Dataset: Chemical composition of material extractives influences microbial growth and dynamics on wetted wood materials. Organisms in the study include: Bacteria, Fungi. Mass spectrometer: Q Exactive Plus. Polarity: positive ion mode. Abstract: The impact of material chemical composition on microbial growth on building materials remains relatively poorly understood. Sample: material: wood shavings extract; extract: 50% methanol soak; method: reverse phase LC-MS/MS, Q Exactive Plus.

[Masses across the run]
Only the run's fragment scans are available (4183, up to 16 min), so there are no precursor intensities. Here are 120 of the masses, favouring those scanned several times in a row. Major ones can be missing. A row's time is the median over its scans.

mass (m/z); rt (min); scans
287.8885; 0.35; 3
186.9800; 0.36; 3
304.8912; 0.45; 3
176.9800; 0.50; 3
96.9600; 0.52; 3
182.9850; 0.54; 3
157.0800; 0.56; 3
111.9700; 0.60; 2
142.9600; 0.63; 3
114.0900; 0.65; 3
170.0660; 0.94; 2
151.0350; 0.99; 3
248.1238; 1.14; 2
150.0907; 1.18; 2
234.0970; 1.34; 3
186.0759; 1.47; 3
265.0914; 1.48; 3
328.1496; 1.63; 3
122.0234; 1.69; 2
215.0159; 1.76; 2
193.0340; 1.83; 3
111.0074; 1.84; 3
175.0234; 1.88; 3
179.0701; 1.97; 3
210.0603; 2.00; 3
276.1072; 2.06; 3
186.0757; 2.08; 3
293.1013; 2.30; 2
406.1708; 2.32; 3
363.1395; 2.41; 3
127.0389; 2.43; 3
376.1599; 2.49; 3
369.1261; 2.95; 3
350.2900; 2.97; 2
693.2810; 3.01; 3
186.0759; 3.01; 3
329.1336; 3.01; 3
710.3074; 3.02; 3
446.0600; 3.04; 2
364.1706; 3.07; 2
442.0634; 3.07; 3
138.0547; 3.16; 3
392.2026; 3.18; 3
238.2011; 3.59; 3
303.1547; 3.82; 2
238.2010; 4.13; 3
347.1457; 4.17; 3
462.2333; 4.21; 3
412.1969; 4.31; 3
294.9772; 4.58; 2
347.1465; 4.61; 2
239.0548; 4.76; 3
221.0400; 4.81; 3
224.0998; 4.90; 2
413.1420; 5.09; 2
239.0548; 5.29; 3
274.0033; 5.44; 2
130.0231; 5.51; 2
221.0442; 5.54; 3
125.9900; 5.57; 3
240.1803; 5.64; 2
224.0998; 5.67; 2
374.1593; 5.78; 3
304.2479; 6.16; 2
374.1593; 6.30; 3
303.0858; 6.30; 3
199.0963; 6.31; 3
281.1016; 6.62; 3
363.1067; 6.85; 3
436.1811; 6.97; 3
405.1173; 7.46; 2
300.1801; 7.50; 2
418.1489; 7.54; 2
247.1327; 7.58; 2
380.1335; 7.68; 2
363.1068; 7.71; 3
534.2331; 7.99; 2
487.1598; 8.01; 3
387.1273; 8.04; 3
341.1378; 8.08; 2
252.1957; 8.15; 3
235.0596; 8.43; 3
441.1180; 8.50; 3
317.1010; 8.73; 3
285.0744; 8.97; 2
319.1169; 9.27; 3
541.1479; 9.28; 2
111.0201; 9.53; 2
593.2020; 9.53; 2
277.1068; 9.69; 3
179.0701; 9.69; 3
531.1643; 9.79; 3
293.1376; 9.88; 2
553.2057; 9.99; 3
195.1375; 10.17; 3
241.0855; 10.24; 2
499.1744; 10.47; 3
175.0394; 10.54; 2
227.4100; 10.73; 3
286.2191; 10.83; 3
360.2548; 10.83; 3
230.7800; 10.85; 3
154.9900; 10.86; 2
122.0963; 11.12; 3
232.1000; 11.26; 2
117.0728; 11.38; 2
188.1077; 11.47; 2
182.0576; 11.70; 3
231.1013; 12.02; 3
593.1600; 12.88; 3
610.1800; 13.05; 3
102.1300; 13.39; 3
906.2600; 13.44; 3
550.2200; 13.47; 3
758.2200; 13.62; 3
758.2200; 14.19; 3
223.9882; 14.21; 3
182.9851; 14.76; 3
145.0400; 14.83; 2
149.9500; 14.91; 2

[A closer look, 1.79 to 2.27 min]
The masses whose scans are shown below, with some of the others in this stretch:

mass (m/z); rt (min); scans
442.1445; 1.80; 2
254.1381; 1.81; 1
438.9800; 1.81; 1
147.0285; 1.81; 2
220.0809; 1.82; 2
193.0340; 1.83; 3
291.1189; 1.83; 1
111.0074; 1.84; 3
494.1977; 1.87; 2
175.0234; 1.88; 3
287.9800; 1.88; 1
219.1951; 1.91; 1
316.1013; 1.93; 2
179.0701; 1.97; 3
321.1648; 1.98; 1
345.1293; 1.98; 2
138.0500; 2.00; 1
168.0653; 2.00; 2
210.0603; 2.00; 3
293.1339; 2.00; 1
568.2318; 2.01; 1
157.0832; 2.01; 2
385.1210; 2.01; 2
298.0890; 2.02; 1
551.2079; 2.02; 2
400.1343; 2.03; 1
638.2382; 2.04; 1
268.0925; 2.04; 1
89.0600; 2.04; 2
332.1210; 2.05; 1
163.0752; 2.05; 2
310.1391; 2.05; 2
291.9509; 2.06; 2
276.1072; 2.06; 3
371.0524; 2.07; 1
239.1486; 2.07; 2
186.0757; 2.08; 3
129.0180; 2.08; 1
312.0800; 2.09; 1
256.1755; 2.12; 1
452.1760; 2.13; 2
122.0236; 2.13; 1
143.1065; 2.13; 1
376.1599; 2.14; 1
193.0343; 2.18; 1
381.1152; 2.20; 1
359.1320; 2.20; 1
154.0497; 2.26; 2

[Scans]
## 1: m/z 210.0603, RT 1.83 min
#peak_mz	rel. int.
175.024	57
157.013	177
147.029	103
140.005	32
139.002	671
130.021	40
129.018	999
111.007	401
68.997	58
Putatively Citric acid (C6H8O7, [M+NH4]+): O=C(O)CC(O)(CC(=O)O)C(=O)O No standard was run, so an isomer is possible. Compound class: Organic acids and derivatives / Carboxylic acids and derivatives.

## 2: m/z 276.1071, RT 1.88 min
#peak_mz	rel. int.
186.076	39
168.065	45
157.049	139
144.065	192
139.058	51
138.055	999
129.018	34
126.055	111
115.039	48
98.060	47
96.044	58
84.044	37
Mass differences fit C5H8O4 to 144.065. [M+H-H2O]+ of C11H19NO8, probably N-Acetylmuramic Acid, CC(=O)NC1C(O)OC(CO)C(O)C1OC(C)C(=O)O. Class: Organooxygen compounds.
Structure candidates, most likely first:
- N-Acetylmuramic Acid, CC(=O)NC1C(O)OC(CO)C(O)C1OC(C)C(=O)O as [M+H-H2O]+ (0.76)
- CC(O)=NC1C2OCC(O2)C(O)C1OC(C)C(=O)O as [M+H]+ (0.13)
- something else (0.11)

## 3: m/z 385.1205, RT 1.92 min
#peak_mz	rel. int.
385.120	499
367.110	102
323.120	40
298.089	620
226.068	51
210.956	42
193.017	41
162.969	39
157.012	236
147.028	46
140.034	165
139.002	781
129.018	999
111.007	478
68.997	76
Mass differences fit H2O to 367.110. Ion formula probably C14H22N2NaO9+. This ion alone may not settle the call.

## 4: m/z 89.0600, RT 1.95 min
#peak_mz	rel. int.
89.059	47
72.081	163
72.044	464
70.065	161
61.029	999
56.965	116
Mass differences fit C2H4 to 61.029. Fragments with one fitting formula: 61.029 C2H5O2+. No confident formula. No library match.

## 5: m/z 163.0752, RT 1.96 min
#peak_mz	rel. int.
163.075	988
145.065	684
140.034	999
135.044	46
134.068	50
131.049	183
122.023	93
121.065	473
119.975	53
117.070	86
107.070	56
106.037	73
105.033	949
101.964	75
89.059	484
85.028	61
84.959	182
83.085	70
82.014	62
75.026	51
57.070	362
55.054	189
Mass differences fit H2O to 145.065, CH4O to 131.049, C2H2O to 121.065. Composition C10H11O2+; not identified further.
Structure candidates for C10H10O2 [M+H]+, most likely first:
- Benzoylacetone, CC(=O)CC(=O)c1ccccc1 (0.35)
- something else (0.65)

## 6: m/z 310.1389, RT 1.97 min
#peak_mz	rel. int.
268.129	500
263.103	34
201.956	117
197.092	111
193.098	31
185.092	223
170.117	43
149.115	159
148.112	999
Mass differences fit C2H2O to 268.129. Tentative formulas, best first: C14H20N3O5+ 0.44. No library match.

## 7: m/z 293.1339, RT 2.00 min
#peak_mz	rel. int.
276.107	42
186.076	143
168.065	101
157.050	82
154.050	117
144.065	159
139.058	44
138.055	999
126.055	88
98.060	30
Composition C11H21N2O7+; not identified further. Class: Organooxygen compounds.
Structure candidates, most likely first:
- CC(O)=NC1C2OCC(O2)C(O)C1OC(C)C(=O)O as [M+NH4]+ (0.31)
- CC(=O)NC1C(O)OC(CO)C(O)C1OC(C)C(N)=O as [M+H]+ (0.17)
- C=CC(=O)N(C(C)=O)C1C(O)OC(CO)C(O)C1O as [M+NH4]+ (0.14)
- C=CC(=O)OC1OC(CO)C(O)C(O)C1NC(C)=O as [M+NH4]+ (0.07)
- something else (0.31)

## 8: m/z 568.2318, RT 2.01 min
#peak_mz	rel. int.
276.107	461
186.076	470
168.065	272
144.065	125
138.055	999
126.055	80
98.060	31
Composition C22H38N3O14+; not identified further. Class: Organooxygen compounds.

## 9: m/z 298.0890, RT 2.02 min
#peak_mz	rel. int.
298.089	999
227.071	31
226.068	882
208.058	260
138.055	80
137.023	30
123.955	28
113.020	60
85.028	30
Likely formula C11H17NO7 ([M+Na]+, ion C11H17NNaO7+).
Structure candidates for C11H17NO7 [M+Na]+, most likely first:
- CC(O)=NC1C2OCC(O2)C(O)C1OC(C)C(=O)O (0.48)
- CC(=O)NC1C2COC(O2)C(O)C1OC(C)C(=O)O (0.05)
- something else (0.47)

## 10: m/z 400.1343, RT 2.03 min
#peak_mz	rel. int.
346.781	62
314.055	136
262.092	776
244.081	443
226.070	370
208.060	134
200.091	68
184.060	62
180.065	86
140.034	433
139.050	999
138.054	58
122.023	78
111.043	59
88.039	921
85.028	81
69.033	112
Fragments with one fitting formula: 88.039 C3H6NO2+. Tentative formulas, best first: C16H22N3O9+ 0.38. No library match.

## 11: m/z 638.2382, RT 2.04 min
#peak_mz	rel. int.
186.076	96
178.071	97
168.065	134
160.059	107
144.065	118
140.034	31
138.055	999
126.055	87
Tentative formulas, best first: C37H36NO9+ 0.12. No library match.

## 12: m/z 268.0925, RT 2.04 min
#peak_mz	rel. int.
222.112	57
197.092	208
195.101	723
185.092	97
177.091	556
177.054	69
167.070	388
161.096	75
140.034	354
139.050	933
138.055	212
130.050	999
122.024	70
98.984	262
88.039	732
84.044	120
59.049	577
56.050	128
Mass differences fit C5H7NO3 to 139.050. Ion formula probably C11H14N3O5+. Class: Carboxylic acids and derivatives.
Structure candidates for C11H13N3O5 [M+H]+, most likely first:
- 2-amino-5-(4-nitroanilino)-5-oxopentanoic acid, NC(CCC(=O)Nc1ccc([N+](=O)[O-])cc1)C(=O)O (0.39)
- NC(CCC(=O)Nc1ccncc1C(=O)O)C(=O)O (in silico) (0.03)
- something else (0.58)

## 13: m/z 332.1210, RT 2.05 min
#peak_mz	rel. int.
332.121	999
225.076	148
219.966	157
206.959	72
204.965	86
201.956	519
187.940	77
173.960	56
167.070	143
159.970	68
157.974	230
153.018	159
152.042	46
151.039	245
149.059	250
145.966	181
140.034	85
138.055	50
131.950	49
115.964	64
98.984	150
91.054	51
Fragments with one fitting formula: 140.034 C6H6NO3+, 91.054 C7H7+. No confident formula. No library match.

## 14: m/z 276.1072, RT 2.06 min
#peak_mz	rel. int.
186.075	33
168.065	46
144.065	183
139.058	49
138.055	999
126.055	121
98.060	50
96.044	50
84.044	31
Appears at about the same time as scan 9, and the two masses fit one molecule, C11H17NO7, as [M+Na]+ there and [M+H]+ here. Going by this scan only: Mass differences fit C5H8O4 to 144.065. [M+H-H2O]+ of C11H19NO8, probably N-Acetylmuramic Acid, CC(=O)NC1C(O)OC(CO)C(O)C1OC(C)C(=O)O. Class: Organooxygen compounds.
Structure candidates, most likely first:
- N-Acetylmuramic Acid, CC(=O)NC1C(O)OC(CO)C(O)C1OC(C)C(=O)O as [M+H-H2O]+ (0.77)
- CC(O)=NC1C2OCC(O2)C(O)C1OC(C)C(=O)O as [M+H]+ (0.13)
- something else (0.10)

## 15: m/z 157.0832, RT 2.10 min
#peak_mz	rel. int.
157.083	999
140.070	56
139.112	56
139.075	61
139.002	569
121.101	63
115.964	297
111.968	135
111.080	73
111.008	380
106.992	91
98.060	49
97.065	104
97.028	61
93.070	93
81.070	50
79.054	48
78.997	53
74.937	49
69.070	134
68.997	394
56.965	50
Ion formula probably C6H14NaO3+. This scan alone may not settle the call.

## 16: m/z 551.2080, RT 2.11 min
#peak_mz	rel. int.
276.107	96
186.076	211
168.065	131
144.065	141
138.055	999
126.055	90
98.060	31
Composition C22H35N2O14+; not identified further.

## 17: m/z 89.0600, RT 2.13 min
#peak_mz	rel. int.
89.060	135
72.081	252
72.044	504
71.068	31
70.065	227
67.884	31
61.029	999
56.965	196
Mass differences fit C2H4 to 61.029. Fragments with one fitting formula: 61.029 C2H5O2+. No confident formula. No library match.

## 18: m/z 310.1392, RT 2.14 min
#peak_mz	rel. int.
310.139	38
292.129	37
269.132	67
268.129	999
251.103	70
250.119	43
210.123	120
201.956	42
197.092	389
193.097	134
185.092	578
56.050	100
Mass differences fit C2H2O to 268.129. Ion formula probably C14H20N3O5+.

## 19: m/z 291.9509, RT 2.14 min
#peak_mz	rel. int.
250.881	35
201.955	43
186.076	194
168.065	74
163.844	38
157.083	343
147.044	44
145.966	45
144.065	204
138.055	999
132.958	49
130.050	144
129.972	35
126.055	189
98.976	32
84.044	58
Fragments with one fitting formula: 84.044 C4H6NO+. No confident formula. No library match.

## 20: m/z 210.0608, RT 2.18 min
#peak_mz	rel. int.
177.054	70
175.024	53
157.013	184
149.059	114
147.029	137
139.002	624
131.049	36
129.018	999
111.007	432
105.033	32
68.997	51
[M+NH4]+ of C6H8O7, probably Citric acid, O=C(O)CC(O)(CC(=O)O)C(=O)O. Class: Carboxylic acids and derivatives.
Structure candidates for C6H8O7 [M+NH4]+, most likely first:
- Citric acid, O=C(O)CC(O)(CC(=O)O)C(=O)O (0.82)
- something else (0.18)

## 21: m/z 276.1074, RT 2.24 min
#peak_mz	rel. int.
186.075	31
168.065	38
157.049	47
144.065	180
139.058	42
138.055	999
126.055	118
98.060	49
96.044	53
This mass peaks at the same time as that of scan 9, and the two masses fit one molecule, C11H17NO7, as [M+Na]+ there and [M+H]+ here. Going by this scan only: Mass differences fit C5H8O4 to 144.065. [M+H-H2O]+ of C11H19NO8, probably N-Acetylmuramic Acid, CC(=O)NC1C(O)OC(CO)C(O)C1OC(C)C(=O)O. Class: Organooxygen compounds.
Structure candidates, most likely first:
- N-Acetylmuramic Acid, CC(=O)NC1C(O)OC(CO)C(O)C1OC(C)C(=O)O as [M+H-H2O]+ (0.77)
- CC(O)=NC1C2OCC(O2)C(O)C1OC(C)C(=O)O as [M+H]+ (0.13)
- something else (0.10)

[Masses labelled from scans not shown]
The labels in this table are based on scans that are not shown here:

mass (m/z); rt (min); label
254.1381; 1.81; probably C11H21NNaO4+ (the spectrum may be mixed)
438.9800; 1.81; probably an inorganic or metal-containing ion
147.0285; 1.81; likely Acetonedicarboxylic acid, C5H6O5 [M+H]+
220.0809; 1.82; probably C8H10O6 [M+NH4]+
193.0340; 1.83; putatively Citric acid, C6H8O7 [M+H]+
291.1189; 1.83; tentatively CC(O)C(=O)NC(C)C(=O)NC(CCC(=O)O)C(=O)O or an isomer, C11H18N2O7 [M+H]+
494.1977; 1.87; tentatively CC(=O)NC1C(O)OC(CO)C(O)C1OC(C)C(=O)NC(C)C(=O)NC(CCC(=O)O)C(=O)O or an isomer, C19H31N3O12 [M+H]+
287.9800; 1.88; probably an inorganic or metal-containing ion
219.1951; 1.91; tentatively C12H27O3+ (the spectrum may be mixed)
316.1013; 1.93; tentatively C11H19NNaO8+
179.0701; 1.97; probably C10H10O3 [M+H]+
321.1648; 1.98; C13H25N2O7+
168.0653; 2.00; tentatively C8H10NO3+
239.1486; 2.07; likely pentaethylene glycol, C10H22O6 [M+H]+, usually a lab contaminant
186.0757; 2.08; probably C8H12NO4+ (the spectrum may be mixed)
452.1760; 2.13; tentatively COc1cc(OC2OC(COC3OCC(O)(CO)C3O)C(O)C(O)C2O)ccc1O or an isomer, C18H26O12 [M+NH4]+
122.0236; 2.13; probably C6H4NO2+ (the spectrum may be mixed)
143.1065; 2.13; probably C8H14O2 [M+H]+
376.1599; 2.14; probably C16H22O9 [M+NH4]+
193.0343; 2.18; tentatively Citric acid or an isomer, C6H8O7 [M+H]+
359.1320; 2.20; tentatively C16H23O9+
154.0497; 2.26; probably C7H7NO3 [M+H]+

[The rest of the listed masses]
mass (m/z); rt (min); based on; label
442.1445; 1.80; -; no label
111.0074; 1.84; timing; probably [M+H-2H2O]+ of the molecule that gives 147.0285 (likely Acetonedicarboxylic acid)
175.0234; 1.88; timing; probably [M+H-H2O]+ of the molecule that gives 193.0340 (putatively Citric acid)
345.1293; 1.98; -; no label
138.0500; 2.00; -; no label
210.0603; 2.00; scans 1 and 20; putatively Citric acid, C6H8O7 [M+NH4]+
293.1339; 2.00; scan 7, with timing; probably [M+NH4]+ of the molecule that gives 298.0890 (C11H17NO7)
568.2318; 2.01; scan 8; C22H38N3O14+
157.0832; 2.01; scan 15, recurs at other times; tentatively C6H14NaO3+ (perhaps background, or a peak's tail)
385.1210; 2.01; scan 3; tentatively C14H22N2NaO9+
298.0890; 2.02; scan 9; probably C11H17NO7 [M+Na]+
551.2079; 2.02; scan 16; C22H35N2O14+
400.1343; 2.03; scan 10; no label
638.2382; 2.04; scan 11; no label
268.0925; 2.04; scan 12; tentatively C11H14N3O5+
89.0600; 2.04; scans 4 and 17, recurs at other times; no label (perhaps background, or a peak's tail)
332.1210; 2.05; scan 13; no label
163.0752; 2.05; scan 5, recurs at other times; C10H11O2+ (perhaps background, or a peak's tail)
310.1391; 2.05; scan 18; tentatively C14H20N3O5+
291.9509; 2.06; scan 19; no label
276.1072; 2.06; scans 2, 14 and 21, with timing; likely N-Acetylmuramic Acid, C11H19NO8 [M+H-H2O]+, though it may just be [M+H]+ of the molecule that gives 298.0890 (C11H17NO7)
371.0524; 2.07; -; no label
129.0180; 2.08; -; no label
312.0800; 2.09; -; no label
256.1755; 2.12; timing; probably [M+NH4]+ of the molecule that gives 239.1486 (likely pentaethylene glycol), usually a lab contaminant
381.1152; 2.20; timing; probably [M+Na]+ of the molecule that gives 376.1599 (C16H22O9)

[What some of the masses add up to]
- At 1.81 min, 2 masses probably come from one molecule, likely Acetonedicarboxylic acid (C5H6O5): 147.0285 [M+H]+ and 111.0074 [M+H-2H2O]+.
- At 1.83 min, 2 masses probably come from one molecule, putatively Citric acid (C6H8O7): 193.0340 [M+H]+ and 175.0234 [M+H-H2O]+.
- At 2.02 min, 2 masses probably come from one molecule, C11H17NO7: 298.0890 [M+Na]+ and 293.1339 [M+NH4]+.
- At 2.07 min, 2 masses probably come from one molecule, likely pentaethylene glycol (C10H22O6), usually a lab contaminant: 239.1486 [M+H]+ and 256.1755 [M+NH4]+.
- At 2.14 min, 2 masses probably come from one molecule, C16H22O9: 376.1599 [M+NH4]+ and 381.1152 [M+Na]+.